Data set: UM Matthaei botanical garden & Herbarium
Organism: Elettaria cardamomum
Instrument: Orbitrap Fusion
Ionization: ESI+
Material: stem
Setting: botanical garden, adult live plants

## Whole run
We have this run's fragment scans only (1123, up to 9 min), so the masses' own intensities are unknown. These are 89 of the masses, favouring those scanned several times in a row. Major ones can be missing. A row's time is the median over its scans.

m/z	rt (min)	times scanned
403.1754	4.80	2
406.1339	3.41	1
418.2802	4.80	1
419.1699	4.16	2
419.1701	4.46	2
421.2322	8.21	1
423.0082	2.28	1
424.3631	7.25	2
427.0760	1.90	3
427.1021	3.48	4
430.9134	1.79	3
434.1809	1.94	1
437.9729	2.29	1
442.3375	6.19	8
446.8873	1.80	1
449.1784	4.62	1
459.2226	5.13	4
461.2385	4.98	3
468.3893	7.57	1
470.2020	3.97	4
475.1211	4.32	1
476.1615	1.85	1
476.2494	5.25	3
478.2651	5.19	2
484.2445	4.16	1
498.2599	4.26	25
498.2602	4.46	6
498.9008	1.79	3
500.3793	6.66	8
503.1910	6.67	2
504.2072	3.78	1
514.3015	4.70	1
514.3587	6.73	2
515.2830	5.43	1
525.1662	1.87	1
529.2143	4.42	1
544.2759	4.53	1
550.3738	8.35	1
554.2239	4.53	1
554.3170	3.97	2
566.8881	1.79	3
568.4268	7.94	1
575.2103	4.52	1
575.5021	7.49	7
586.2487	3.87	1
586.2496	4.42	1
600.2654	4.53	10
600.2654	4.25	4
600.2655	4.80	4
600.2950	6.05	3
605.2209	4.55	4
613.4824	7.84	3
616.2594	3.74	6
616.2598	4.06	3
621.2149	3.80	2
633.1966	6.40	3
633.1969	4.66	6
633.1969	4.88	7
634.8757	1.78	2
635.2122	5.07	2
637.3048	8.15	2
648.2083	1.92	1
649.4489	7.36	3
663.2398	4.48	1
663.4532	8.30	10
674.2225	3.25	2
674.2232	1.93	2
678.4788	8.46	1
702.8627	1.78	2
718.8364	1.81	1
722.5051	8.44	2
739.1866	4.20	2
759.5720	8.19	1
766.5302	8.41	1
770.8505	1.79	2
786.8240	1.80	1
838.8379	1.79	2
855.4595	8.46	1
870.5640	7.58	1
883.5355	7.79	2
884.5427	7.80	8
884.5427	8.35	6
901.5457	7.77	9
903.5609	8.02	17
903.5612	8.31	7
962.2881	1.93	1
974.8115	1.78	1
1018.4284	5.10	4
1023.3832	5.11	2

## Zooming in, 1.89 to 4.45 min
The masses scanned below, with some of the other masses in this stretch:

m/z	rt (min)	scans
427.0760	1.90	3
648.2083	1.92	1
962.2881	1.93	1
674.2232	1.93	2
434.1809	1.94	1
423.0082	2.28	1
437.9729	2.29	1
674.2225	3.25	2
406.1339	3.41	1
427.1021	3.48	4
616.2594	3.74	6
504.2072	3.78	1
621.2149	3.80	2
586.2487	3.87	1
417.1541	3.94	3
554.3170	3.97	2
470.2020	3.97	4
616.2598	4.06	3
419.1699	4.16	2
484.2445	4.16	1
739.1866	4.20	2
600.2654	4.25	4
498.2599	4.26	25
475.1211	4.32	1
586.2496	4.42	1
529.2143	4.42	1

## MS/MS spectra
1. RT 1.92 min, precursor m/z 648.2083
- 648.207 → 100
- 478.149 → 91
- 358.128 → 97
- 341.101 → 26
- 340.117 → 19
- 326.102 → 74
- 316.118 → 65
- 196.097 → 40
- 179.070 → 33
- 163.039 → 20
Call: C34H34NO12+; most likely C34H33NO12 as [M+H]+. No structure assigned. Confidence 0.94.
Annotated peaks: 648.207: precursor; 478.149: C26H24NO8+; 358.128: C19H20NO6+; 341.101: C19H17O6+; 340.117: C19H18NO5+; 326.102: C18H16NO5+; 316.118: C17H18NO5+; 196.097: C10H14NO3+; 179.070: C10H11O3+; 163.039: C9H7O3+

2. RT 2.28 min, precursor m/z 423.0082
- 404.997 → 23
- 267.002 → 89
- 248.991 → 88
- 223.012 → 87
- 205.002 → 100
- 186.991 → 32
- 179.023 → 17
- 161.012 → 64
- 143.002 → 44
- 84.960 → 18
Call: Likely metal adduct ion. Confidence 0.62.

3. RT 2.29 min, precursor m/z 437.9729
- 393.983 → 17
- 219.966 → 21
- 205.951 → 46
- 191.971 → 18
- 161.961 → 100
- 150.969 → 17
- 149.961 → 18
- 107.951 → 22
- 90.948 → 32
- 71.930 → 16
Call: Likely inorganic or metal-containing ion. Confidence 0.80.

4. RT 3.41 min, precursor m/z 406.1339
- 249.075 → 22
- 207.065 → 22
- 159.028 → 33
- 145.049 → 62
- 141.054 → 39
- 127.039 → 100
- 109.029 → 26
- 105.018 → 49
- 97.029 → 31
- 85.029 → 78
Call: C16H24NO11+; most likely C16H20O11 as [M+NH4]+. No structure assigned. Confidence 0.97. Likely class: Organooxygen compounds.
Ranked candidates for C16H20O11 [M+NH4]+: COc1cc(OC2OC(COC(=O)CC(=O)O)C(O)C(O)C2O)ccc1O (in silico): 13%; not listed: 87%
Annotated peaks: 249.075: C13H13O5+; 207.065: C11H11O4+; 159.028: C6H7O5+; 145.049: C6H9O4+; 141.054: C7H9O3+; 127.039: C6H7O3+; 109.029: C6H5O2+; 105.018: C3H5O4+; 97.029: C5H5O2+; 85.029: C4H5O2+

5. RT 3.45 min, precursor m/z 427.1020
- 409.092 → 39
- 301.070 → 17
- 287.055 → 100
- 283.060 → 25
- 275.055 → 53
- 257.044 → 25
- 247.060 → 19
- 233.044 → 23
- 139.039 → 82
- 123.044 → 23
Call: C22H19O9+; most likely C22H18O9 as [M+H]+. No structure assigned. Confidence 0.96.
Annotated peaks: 409.092: C22H17O8+ (H2O lost); 301.070: C16H13O6+; 287.055: C15H11O6+; 283.060: C16H11O5+; 275.055: C14H11O6+; 257.044: C14H9O5+; 247.060: C13H11O5+; 233.044: C12H9O5+; 139.039: C7H7O3+; 123.044: C7H7O2+

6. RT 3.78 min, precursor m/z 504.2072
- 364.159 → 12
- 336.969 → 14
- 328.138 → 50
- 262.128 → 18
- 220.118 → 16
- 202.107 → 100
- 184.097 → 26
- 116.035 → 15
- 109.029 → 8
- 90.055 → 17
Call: Ion formula probably C22H34NO12+. Another ion of the same compound would help confirm this. Confidence 0.60.
Annotated peaks: 364.159: C15H26NO9+; 328.138: C15H22NO7+; 262.128: C11H20NO6+; 220.118: C9H18NO5+; 202.107: C9H16NO4+; 184.097: C9H14NO3+; 116.035: C4H6NO3+; 109.029: C6H5O2+; 90.055: C3H8NO2+

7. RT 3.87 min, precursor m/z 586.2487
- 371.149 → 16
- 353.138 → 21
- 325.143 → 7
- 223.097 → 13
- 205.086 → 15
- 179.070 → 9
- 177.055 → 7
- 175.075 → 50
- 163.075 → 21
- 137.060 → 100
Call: C27H40NO13+; most likely C27H36O13 as [M+NH4]+. No structure assigned. Confidence 0.97.
Annotated peaks: 223.097: C12H15O4+; 205.086: C12H13O3+; 179.070: C10H11O3+; 177.055: C10H9O3+; 175.075: C11H11O2+; 163.075: C10H11O2+; 137.060: C8H9O2+

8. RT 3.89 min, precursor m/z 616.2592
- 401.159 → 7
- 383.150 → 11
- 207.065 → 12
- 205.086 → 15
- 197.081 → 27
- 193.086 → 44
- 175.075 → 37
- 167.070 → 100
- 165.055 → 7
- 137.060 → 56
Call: C28H42NO14+; most likely C28H38O14 as [M+NH4]+. No structure assigned. Confidence 0.99. Likely class: Lignan glycosides.
Annotated peaks: 207.065: C11H11O4+; 205.086: C12H13O3+; 197.081: C10H13O4+; 193.086: C11H13O3+; 175.075: C11H11O2+; 167.070: C9H11O3+; 165.055: C9H9O3+; 137.060: C8H9O2+

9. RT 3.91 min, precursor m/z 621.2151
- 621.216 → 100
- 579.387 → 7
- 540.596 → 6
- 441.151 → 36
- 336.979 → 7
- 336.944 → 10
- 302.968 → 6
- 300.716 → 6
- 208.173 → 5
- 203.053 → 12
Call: Elutes with scan 8, and the two masses fit one molecule, C28H38O14, as [M+NH4]+ there and [M+Na]+ here. So this ion is probably C28H38NaO14+.
Annotated peaks: 621.216: precursor; 441.151: C22H26NaO8+; 203.053: C6H12NaO6+

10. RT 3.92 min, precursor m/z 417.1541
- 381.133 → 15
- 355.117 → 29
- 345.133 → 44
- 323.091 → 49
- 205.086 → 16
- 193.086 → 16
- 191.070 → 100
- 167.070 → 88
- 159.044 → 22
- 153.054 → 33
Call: Composition C22H25O8+; not identified further. Confidence 0.99.
Annotated peaks: 381.133: C22H21O6+ (2 H2O lost); 355.117: C20H19O6+ (C2H6O2 lost); 345.133: C19H21O6+ (C3H4O2 lost); 323.091: C19H15O5+; 205.086: C12H13O3+; 193.086: C11H13O3+; 191.070: C11H11O3+; 167.070: C9H11O3+; 159.044: C10H7O2+; 153.054: C8H9O3+

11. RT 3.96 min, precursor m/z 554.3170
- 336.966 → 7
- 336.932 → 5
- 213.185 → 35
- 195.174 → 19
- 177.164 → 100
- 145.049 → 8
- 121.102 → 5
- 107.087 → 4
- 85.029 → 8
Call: C25H48NO12+; most likely C25H44O12 as [M+NH4]+. No structure assigned. Confidence 0.98.
Annotated peaks: 213.185: C13H25O2+; 195.174: C13H23O+; 177.164: C13H21+; 145.049: C6H9O4+; 121.102: C9H13+; 107.087: C8H11+; 85.029: C4H5O2+

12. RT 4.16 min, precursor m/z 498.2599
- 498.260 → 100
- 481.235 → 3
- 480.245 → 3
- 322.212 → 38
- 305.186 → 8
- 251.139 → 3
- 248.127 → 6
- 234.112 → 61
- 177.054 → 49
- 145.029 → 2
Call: C27H35N3O6, seen as [M+H]+. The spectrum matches Di-feruloyl-spermidine, N(CCCNCCCCNC(=O)C=Cc1ccc(O)c(OC)c1)C(=O)C=Cc1ccc(O)c(OC)c1 (MSI level 2). Compound class: Benzenoids / Phenols.
Annotated peaks: 498.260: precursor; 322.212: C17H28N3O3+; 305.186: C17H25N2O3+; 234.112: C13H16NO3+; 177.054: C10H9O3+ feruloyl acylium; 145.029: C9H5O2+

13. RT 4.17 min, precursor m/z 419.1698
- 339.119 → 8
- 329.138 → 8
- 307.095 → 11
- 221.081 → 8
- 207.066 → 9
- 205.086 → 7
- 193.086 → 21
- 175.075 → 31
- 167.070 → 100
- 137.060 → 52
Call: C22H27O8+; most likely C22H26O8 as [M+H]+. No structure assigned. Confidence 0.86. Likely class: Furanoid lignans.
Annotated peaks: 329.138: C19H21O5+ (C3H6O3 lost); 307.095: C19H15O4+; 221.081: C12H13O4+; 207.066: C11H11O4+; 205.086: C12H13O3+; 193.086: C11H13O3+; 175.075: C11H11O2+; 167.070: C9H11O3+; 137.060: C8H9O2+

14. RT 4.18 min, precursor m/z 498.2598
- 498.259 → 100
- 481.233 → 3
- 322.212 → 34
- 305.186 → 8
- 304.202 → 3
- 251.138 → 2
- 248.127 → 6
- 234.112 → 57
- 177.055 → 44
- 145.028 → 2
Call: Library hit: Di-feruloyl-spermidine; C27H35N3O6; [M+H]+; COc1cc(C=CC(=O)NCCCCNCCCNC(=O)C=Cc2ccc(O)c(OC)c2)ccc1O. Stereochemistry is not determined. Class: Benzenoids / Phenols.
Annotated peaks: 498.259: precursor; 322.212: C17H28N3O3+; 305.186: C17H25N2O3+; 234.112: C13H16NO3+; 177.055: C10H9O3+ feruloyl acylium; 145.028: C9H5O2+

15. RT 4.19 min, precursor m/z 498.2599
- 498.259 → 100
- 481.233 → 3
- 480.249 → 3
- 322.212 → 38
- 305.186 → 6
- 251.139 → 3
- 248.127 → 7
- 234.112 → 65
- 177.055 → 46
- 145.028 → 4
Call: Level 2: Di-feruloyl-spermidine | C27H35N3O6 | [M+H]+ | COc1cc(C=CC(=O)NCCCCNCCCNC(=O)C=Cc2ccc(O)c(OC)c2)ccc1O. Compound class: Benzenoids > Phenols.
Annotated peaks: 498.259: precursor; 322.212: C17H28N3O3+; 305.186: C17H25N2O3+; 234.112: C13H16NO3+; 177.055: C10H9O3+ feruloyl acylium; 145.028: C9H5O2+

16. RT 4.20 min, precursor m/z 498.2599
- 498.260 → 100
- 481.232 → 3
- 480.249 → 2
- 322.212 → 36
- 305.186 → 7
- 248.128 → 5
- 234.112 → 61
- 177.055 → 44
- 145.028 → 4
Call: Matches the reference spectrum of Di-feruloyl-spermidine. Formula C27H35N3O6, ion [M+H]+, structure COc1cc(C=CC(=O)NCCCCNCCCNC(=O)C=Cc2ccc(O)c(OC)c2)ccc1O. Belongs to Phenols.
Annotated peaks: 498.260: precursor; 322.212: C17H28N3O3+; 305.186: C17H25N2O3+; 234.112: C13H16NO3+; 177.055: C10H9O3+ feruloyl acylium; 145.028: C9H5O2+

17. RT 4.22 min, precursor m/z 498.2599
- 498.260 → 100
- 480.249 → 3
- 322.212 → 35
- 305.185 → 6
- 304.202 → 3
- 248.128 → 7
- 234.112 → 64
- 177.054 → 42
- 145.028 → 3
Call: Di-feruloyl-spermidine, C27H35N3O6, [M+H]+, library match (level 2). SMILES COc1cc(C=CC(=O)NCCCCNCCCNC(=O)C=Cc2ccc(O)c(OC)c2)ccc1O. Class: Benzenoids / Phenols.
Annotated peaks: 498.260: precursor; 322.212: C17H28N3O3+; 305.185: C17H25N2O3+; 234.112: C13H16NO3+; 177.054: C10H9O3+ feruloyl acylium; 145.028: C9H5O2+

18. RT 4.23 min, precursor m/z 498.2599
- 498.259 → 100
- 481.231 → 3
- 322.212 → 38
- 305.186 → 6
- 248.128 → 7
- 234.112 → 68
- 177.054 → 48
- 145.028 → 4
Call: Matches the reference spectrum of Di-feruloyl-spermidine. Formula C27H35N3O6, ion [M+H]+, structure N(CCCCNC(=O)C=Cc1ccc(O)c(OC)c1)CCCNC(=O)C=Cc1ccc(O)c(OC)c1. Compound class: Benzenoids / Phenols.
Annotated peaks: 498.259: precursor; 322.212: C17H28N3O3+; 305.186: C17H25N2O3+; 234.112: C13H16NO3+; 177.054: C10H9O3+ feruloyl acylium; 145.028: C9H5O2+

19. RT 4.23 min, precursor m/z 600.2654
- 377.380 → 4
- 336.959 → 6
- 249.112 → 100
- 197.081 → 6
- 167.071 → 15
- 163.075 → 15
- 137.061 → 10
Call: C28H42NO13+; most likely C28H38O13 as [M+NH4]+. No structure assigned. Confidence 0.98.
Annotated peaks: 249.112: C14H17O4+; 197.081: C10H13O4+; 167.071: C9H11O3+; 163.075: C10H11O2+; 137.061: C8H9O2+

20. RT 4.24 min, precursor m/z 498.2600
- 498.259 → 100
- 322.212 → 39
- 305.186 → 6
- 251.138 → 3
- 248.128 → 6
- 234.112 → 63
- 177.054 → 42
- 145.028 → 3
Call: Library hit: Di-feruloyl-spermidine; C27H35N3O6; [M+H]+; COc1cc(C=CC(=O)NCCCCNCCCNC(=O)C=Cc2ccc(O)c(OC)c2)ccc1O. (Benzenoids > Phenols).
Annotated peaks: 498.259: precursor; 322.212: C17H28N3O3+; 305.186: C17H25N2O3+; 234.112: C13H16NO3+; 177.054: C10H9O3+ feruloyl acylium; 145.028: C9H5O2+

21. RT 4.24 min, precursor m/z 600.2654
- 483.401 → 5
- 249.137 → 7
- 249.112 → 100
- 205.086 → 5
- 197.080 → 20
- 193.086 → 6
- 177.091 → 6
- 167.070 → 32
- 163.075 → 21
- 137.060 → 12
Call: C28H42NO13+; most likely C28H38O13 as [M+NH4]+. No structure assigned. Confidence 0.97.
Annotated peaks: 249.112: C14H17O4+; 205.086: C12H13O3+; 197.080: C10H13O4+; 193.086: C11H13O3+; 177.091: C11H13O2+; 167.070: C9H11O3+; 163.075: C10H11O2+; 137.060: C8H9O2+

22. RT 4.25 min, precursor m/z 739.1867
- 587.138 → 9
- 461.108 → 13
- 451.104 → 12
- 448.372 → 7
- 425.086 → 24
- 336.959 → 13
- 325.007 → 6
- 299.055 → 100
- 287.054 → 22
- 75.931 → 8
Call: Tentatively OCC1OC(OC2C3c4c(O)cc(O)cc4OC2(c2ccc(O)c(O)c2)Oc2cc(O)c4c(c23)OC(c2ccc(O)c(O)c2)C(O)C4)C(O)C(O)C1O or a related isomer (C36H34O17, [M+H]+). Confidence 0.51. Likely class: Flavonoids.
Ranked candidates for C36H34O17 [M+H]+: OCC1OC(OC2C3c4c(O)cc(O)cc4OC2(c2ccc(O)c(O)c2)Oc2cc(O)c4c(c23)OC(c2ccc(O)c(O)c2)C(O)C4)C(O)C(O)C1O: 13%; OCC1OC(Oc2cc(O)c3c(c2)OC2(c4ccc(O)c(O)c4)Oc4cc(O)c5c(c4C3C2O)OC(c2ccc(O)c(O)c2)C(O)C5)C(O)C(O)C1O (in silico): 4%; not listed: 83%
Annotated peaks: 587.138: C28H27O14+; 461.108: C22H21O11+; 451.104: C24H19O9+; 425.086: C22H17O9+; 299.055: C16H11O6+; 287.054: C15H11O6+

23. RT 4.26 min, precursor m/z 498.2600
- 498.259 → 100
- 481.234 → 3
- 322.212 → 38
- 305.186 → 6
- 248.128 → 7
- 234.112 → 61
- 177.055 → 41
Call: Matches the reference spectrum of Di-feruloyl-spermidine. Formula C27H35N3O6, ion [M+H]+, structure c1(OC)cc(C=CC(=O)NCCCCNCCCNC(=O)C=Cc2ccc(O)c(OC)c2)ccc1O. (Phenols).
Annotated peaks: 498.259: precursor; 322.212: C17H28N3O3+; 305.186: C17H25N2O3+; 234.112: C13H16NO3+; 177.055: C10H9O3+ feruloyl acylium

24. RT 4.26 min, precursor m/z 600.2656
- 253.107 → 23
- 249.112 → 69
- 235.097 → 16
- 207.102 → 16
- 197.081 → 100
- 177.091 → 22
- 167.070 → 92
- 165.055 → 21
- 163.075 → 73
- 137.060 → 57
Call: C28H42NO13+; most likely C28H38O13 as [M+NH4]+. No structure assigned. Confidence 0.95.
Annotated peaks: 253.107: C13H17O5+; 249.112: C14H17O4+; 235.097: C13H15O4+; 207.102: C12H15O3+; 197.081: C10H13O4+; 177.091: C11H13O2+; 167.070: C9H11O3+; 165.055: C9H9O3+; 163.075: C10H11O2+; 137.060: C8H9O2+

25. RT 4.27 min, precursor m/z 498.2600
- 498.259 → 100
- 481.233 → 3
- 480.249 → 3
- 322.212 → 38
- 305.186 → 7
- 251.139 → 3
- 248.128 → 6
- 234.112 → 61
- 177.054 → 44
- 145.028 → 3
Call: [M+H]+ of Di-feruloyl-spermidine (C27H35N3O6); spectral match. COc1cc(C=CC(=O)NCCCCNCCCNC(=O)C=Cc2ccc(O)c(OC)c2)ccc1O. Class: Phenols.
Annotated peaks: 498.259: precursor; 322.212: C17H28N3O3+; 305.186: C17H25N2O3+; 234.112: C13H16NO3+; 177.054: C10H9O3+ feruloyl acylium; 145.028: C9H5O2+

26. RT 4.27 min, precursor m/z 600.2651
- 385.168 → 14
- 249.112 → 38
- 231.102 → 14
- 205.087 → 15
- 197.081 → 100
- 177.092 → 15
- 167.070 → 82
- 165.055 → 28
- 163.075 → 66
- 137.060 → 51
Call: C28H42NO13+; most likely C28H38O13 as [M+NH4]+. No structure assigned. Confidence 0.95.
Annotated peaks: 249.112: C14H17O4+; 231.102: C14H15O3+; 205.087: C12H13O3+; 197.081: C10H13O4+; 177.092: C11H13O2+; 167.070: C9H11O3+; 165.055: C9H9O3+; 163.075: C10H11O2+; 137.060: C8H9O2+

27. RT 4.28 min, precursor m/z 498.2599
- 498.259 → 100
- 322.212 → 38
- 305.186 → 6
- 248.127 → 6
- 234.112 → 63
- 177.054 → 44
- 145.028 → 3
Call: Di-feruloyl-spermidine, C27H35N3O6, [M+H]+, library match (level 2). SMILES COc1cc(C=CC(=O)NCCCCNCCCNC(=O)C=Cc2ccc(O)c(OC)c2)ccc1O. Belongs to Benzenoids / Phenols.
Annotated peaks: 498.259: precursor; 322.212: C17H28N3O3+; 305.186: C17H25N2O3+; 234.112: C13H16NO3+; 177.054: C10H9O3+ feruloyl acylium; 145.028: C9H5O2+

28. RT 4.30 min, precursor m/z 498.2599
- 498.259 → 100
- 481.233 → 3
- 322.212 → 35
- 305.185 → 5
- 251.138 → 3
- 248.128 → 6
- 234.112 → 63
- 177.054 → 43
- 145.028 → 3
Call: Putatively Di-feruloyl-spermidine (C27H35N3O6, [M+H]+): COc1cc(C=CC(=O)NCCCCNCCCNC(=O)C=Cc2ccc(O)c(OC)c2)ccc1O. Compound class: Benzenoids / Phenols.
Annotated peaks: 498.259: precursor; 322.212: C17H28N3O3+; 305.185: C17H25N2O3+; 234.112: C13H16NO3+; 177.054: C10H9O3+ feruloyl acylium; 145.028: C9H5O2+

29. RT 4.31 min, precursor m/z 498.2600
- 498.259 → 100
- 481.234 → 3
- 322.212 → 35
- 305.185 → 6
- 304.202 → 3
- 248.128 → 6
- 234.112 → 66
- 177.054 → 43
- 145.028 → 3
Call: [M+H]+ of Di-feruloyl-spermidine (C27H35N3O6); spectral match. COc1cc(C=CC(=O)NCCCCNCCCNC(=O)C=Cc2ccc(O)c(OC)c2)ccc1O. (Benzenoids > Phenols).
Annotated peaks: 498.259: precursor; 322.212: C17H28N3O3+; 305.185: C17H25N2O3+; 234.112: C13H16NO3+; 177.054: C10H9O3+ feruloyl acylium; 145.028: C9H5O2+

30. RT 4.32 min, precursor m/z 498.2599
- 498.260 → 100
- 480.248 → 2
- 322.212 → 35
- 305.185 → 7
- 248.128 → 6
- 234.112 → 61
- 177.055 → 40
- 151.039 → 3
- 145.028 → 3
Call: Level 3: C27H35N3O6 | [M+H]+ | Di-feruloyl-spermidine or isomer | COc1cc(C=CC(=O)NCCCCNCCCNC(=O)C=Cc2ccc(O)c(OC)c2)ccc1O. Compound class: Benzenoids > Phenols.
Annotated peaks: 498.260: precursor; 322.212: C17H28N3O3+; 305.185: C17H25N2O3+; 234.112: C13H16NO3+; 177.055: C10H9O3+; 145.028: C9H5O2+

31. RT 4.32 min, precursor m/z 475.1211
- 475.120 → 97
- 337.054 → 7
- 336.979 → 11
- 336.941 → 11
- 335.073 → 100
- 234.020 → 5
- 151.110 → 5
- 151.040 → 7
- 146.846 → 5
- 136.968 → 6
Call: Ion formula probably C21H24NaO11+. Confidence 0.73.
Ranked candidates for C21H24O11 [M+Na]+: COc1cc(C(=O)OCC2OC(Oc3ccc(O)cc3OC)C(O)C(O)C2O)ccc1O: 20%; COc1cc(C(=O)OC2C(O)C(CO)OC(Oc3ccc(O)cc3OC)C2O)ccc1O: 5%; COc1cc(OC2OC(COC(=O)c3ccc(O)c(OC)c3)C(O)C(O)C2O)ccc1O: 4%; not listed: 71%
Annotated peaks: 475.120: precursor; 335.073: C14H16NaO8+; 151.110: C8H16NaO+; 151.040: C8H7O3+

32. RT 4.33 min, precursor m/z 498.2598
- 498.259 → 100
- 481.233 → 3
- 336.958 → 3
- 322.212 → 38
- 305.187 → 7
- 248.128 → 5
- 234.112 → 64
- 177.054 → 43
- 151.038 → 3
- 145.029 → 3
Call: Putatively Di-feruloyl-spermidine (C27H35N3O6, [M+H]+): C(CCNCCCNC(=O)C=Cc1ccc(O)c(OC)c1)CNC(=O)C=Cc1ccc(O)c(OC)c1. Belongs to Benzenoids / Phenols.
Annotated peaks: 498.259: precursor; 322.212: C17H28N3O3+; 305.187: C17H25N2O3+; 234.112: C13H16NO3+; 177.054: C10H9O3+ feruloyl acylium; 145.029: C9H5O2+

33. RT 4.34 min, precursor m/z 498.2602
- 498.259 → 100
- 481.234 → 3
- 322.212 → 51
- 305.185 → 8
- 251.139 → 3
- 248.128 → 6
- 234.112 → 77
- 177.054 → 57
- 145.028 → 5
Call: Level 2: Di-feruloyl-spermidine | C27H35N3O6 | [M+H]+ | COc1cc(C=CC(=O)NCCCCNCCCNC(=O)C=Cc2ccc(O)c(OC)c2)ccc1O. Class: Benzenoids / Phenols.
Annotated peaks: 498.259: precursor; 322.212: C17H28N3O3+; 305.185: C17H25N2O3+; 234.112: C13H16NO3+; 177.054: C10H9O3+ feruloyl acylium; 145.028: C9H5O2+

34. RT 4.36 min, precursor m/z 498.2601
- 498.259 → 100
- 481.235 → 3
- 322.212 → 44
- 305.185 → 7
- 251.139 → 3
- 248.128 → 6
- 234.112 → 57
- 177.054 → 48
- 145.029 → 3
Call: Di-feruloyl-spermidine, C27H35N3O6, [M+H]+, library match (level 2). SMILES COc1cc(C=CC(=O)NCCCCNCCCNC(=O)C=Cc2ccc(O)c(OC)c2)ccc1O. Compound class: Benzenoids / Phenols.
Annotated peaks: 498.259: precursor; 322.212: C17H28N3O3+; 305.185: C17H25N2O3+; 234.112: C13H16NO3+; 177.054: C10H9O3+ feruloyl acylium; 145.029: C9H5O2+

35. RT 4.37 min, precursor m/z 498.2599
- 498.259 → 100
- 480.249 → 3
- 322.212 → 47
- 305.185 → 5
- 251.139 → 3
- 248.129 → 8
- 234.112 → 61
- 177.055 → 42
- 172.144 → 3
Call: [M+H]+, C27H35N3O6, COc1cc(C=CC(=O)NCCCCNCCCNC(=O)C=Cc2ccc(O)c(OC)c2)ccc1O, Di-feruloyl-spermidine [level 2] No standard was run, so an isomer is possible. Compound class: Phenols.
Annotated peaks: 498.259: precursor; 322.212: C17H28N3O3+; 305.185: C17H25N2O3+; 234.112: C13H16NO3+; 177.055: C10H9O3+ feruloyl acylium

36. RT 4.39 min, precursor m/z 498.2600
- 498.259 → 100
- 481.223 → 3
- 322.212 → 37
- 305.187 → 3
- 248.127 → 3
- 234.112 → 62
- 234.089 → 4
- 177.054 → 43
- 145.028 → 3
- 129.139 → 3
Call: C27H35N3O6, seen as [M+H]+. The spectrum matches Di-feruloyl-spermidine, COc1cc(C=CC(=O)NCCCCNCCCNC(=O)C=Cc2ccc(O)c(OC)c2)ccc1O (MSI level 2). Compound class: Phenols.
Annotated peaks: 498.259: precursor; 322.212: C17H28N3O3+; 305.187: C17H25N2O3+; 234.112: C13H16NO3+; 177.054: C10H9O3+ feruloyl acylium; 145.028: C9H5O2+

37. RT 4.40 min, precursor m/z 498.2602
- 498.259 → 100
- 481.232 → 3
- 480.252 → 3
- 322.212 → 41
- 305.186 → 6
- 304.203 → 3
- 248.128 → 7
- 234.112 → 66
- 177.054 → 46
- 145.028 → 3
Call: Level 2: Di-feruloyl-spermidine | C27H35N3O6 | [M+H]+ | COc1cc(C=CC(=O)NCCCCNCCCNC(=O)C=Cc2ccc(O)c(OC)c2)ccc1O. Belongs to Phenols.
Annotated peaks: 498.259: precursor; 322.212: C17H28N3O3+; 305.186: C17H25N2O3+; 234.112: C13H16NO3+; 177.054: C10H9O3+ feruloyl acylium; 145.028: C9H5O2+

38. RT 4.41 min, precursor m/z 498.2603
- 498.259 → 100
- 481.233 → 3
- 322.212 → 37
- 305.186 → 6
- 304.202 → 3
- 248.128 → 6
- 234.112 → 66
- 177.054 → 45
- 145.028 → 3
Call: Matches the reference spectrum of Di-feruloyl-spermidine. Formula C27H35N3O6, ion [M+H]+, structure COc1cc(C=CC(=O)NCCCCNCCCNC(=O)C=Cc2ccc(O)c(OC)c2)ccc1O. (Phenols).
Annotated peaks: 498.259: precursor; 322.212: C17H28N3O3+; 305.186: C17H25N2O3+; 234.112: C13H16NO3+; 177.054: C10H9O3+ feruloyl acylium; 145.028: C9H5O2+

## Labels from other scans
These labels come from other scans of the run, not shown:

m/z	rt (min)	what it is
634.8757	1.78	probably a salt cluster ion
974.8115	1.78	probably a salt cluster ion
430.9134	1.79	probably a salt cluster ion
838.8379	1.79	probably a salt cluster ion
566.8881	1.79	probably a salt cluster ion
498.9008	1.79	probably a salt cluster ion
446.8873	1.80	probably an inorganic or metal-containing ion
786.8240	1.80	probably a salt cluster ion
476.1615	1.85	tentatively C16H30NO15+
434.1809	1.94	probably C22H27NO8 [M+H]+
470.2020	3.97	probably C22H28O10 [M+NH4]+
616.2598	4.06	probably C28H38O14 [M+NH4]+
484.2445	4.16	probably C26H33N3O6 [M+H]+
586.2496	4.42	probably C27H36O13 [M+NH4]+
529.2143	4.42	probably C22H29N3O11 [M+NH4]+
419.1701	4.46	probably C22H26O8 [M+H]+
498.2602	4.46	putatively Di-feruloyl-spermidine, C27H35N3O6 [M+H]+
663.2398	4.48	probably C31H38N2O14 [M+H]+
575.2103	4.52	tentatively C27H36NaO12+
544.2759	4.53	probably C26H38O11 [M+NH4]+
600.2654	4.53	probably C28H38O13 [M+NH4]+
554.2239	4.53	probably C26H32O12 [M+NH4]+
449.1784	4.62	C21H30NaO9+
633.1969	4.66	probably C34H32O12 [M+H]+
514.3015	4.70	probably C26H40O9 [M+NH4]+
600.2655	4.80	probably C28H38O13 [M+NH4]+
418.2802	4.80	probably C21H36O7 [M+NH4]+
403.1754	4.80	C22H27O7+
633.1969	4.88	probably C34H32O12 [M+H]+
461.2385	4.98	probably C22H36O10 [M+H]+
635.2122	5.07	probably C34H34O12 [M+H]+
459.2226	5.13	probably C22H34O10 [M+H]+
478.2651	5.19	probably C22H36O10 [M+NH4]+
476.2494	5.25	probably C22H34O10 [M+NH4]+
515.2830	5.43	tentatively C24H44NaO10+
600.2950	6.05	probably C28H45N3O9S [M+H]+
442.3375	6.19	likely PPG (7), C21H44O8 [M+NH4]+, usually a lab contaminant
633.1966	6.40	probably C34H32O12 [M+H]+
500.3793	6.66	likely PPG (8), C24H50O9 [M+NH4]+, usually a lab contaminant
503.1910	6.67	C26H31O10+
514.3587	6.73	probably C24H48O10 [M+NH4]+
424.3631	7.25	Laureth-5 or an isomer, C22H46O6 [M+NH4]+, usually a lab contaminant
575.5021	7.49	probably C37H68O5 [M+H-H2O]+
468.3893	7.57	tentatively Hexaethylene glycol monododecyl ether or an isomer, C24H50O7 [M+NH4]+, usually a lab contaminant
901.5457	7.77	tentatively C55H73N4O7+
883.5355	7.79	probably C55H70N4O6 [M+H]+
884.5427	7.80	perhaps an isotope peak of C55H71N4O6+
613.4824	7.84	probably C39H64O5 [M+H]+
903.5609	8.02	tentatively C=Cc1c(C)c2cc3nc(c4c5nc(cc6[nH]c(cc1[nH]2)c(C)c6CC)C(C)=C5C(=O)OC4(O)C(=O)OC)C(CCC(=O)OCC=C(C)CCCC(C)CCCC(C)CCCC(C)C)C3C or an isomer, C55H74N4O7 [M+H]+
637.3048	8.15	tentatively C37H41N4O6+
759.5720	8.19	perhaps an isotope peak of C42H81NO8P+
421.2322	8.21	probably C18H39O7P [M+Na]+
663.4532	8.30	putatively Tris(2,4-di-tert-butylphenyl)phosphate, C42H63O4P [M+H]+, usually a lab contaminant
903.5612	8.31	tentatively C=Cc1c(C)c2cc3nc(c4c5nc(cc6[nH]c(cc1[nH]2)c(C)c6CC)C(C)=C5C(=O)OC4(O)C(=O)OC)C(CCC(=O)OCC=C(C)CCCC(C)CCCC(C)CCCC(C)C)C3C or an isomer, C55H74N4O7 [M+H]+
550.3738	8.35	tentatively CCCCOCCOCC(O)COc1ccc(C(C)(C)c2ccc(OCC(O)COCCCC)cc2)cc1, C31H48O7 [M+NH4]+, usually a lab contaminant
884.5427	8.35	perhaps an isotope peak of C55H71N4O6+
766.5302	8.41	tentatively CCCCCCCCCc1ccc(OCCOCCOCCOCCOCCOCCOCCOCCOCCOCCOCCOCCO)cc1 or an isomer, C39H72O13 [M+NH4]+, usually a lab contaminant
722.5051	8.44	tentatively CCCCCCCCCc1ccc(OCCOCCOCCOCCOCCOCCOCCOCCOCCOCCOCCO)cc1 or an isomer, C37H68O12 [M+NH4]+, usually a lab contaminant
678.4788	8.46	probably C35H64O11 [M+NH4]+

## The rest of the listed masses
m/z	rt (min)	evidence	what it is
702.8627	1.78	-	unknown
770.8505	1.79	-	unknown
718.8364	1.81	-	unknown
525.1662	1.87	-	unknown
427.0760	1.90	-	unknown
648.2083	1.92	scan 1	probably C34H33NO12 [M+H]+
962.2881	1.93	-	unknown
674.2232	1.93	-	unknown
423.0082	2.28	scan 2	probably a metal adduct ion
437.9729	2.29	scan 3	probably an inorganic or metal-containing ion
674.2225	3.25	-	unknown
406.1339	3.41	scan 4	probably C16H20O11 [M+NH4]+
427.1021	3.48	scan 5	probably C22H18O9 [M+H]+
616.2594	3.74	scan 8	probably C28H38O14 [M+NH4]+
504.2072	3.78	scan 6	tentatively C22H34NO12+
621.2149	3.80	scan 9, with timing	probably [M+Na]+ of the molecule that gives 616.2594 (C28H38O14)
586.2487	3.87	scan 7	probably C27H36O13 [M+NH4]+
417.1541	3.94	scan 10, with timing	probably [M+H-2H2O]+ of the molecule that gives 470.2020 (C22H28O10)
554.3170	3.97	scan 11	probably C25H44O12 [M+NH4]+
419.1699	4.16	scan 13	probably C22H26O8 [M+H]+
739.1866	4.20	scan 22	tentatively OCC1OC(OC2C3c4c(O)cc(O)cc4OC2(c2ccc(O)c(O)c2)Oc2cc(O)c4c(c23)OC(c2ccc(O)c(O)c2)C(O)C4)C(O)C(O)C1O or an isomer, C36H34O17 [M+H]+
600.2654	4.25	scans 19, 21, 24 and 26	probably C28H38O13 [M+NH4]+
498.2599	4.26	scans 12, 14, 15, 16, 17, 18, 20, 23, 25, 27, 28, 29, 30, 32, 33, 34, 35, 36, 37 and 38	putatively Di-feruloyl-spermidine, C27H35N3O6 [M+H]+
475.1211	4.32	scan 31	tentatively C21H24NaO11+
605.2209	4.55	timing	probably [M+Na]+ of the molecule that gives 600.2654 (C28H38O13)
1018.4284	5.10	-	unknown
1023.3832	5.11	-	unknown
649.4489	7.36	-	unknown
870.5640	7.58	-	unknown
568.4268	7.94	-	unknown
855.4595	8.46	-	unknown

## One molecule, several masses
- At 3.74 min, 2 masses probably come from one molecule, C28H38O14: 616.2594 [M+NH4]+ and 621.2149 [M+Na]+.
- At 3.97 min, 2 masses probably come from one molecule, C22H28O10: 470.2020 [M+NH4]+ and 417.1541 [M+H-2H2O]+.
- At 4.53 min, 2 masses probably come from one molecule, C28H38O13: 600.2654 [M+NH4]+ and 605.2209 [M+Na]+.